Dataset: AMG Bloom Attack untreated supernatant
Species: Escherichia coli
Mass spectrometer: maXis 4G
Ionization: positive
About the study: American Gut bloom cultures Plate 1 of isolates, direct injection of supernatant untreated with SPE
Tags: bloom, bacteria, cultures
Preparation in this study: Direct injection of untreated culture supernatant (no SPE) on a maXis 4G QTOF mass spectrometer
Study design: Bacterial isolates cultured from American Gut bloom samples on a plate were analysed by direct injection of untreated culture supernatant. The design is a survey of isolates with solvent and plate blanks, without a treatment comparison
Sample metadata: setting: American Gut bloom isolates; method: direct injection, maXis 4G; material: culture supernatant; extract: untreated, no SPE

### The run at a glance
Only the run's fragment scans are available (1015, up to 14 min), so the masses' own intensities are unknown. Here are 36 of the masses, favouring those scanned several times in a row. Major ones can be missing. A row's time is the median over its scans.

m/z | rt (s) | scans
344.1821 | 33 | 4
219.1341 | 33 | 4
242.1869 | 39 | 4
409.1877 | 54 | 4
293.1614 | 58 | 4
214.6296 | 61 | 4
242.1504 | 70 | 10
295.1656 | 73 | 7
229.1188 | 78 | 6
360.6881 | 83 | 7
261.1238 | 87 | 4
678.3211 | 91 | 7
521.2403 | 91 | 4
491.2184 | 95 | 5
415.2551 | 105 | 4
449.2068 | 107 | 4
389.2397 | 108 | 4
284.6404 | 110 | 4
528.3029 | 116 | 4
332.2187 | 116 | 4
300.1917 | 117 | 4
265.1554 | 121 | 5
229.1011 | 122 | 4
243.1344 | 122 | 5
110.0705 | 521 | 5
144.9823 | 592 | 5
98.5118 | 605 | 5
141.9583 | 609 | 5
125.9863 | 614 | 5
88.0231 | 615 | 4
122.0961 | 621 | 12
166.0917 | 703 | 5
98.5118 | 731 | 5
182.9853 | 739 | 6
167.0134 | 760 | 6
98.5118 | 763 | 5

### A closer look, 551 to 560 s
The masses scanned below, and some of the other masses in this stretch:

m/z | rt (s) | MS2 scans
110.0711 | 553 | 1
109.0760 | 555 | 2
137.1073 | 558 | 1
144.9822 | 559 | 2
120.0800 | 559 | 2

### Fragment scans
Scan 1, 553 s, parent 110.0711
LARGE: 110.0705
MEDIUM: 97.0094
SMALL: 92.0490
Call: Tentative composition C5H8N3+. This scan alone may not settle the call.

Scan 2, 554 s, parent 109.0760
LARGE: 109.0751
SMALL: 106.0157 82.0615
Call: Composition C6H9N2+; not identified further. This scan alone may not settle the call.

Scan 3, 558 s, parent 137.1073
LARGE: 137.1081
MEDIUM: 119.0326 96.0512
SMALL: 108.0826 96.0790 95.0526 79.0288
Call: Tentative composition C8H13N2+.

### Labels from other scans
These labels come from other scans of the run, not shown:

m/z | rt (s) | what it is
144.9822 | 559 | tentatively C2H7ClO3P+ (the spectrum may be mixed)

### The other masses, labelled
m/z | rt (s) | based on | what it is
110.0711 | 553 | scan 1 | tentatively C5H8N3+
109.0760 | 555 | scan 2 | probably C6H9N2+
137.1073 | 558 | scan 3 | tentatively C8H13N2+
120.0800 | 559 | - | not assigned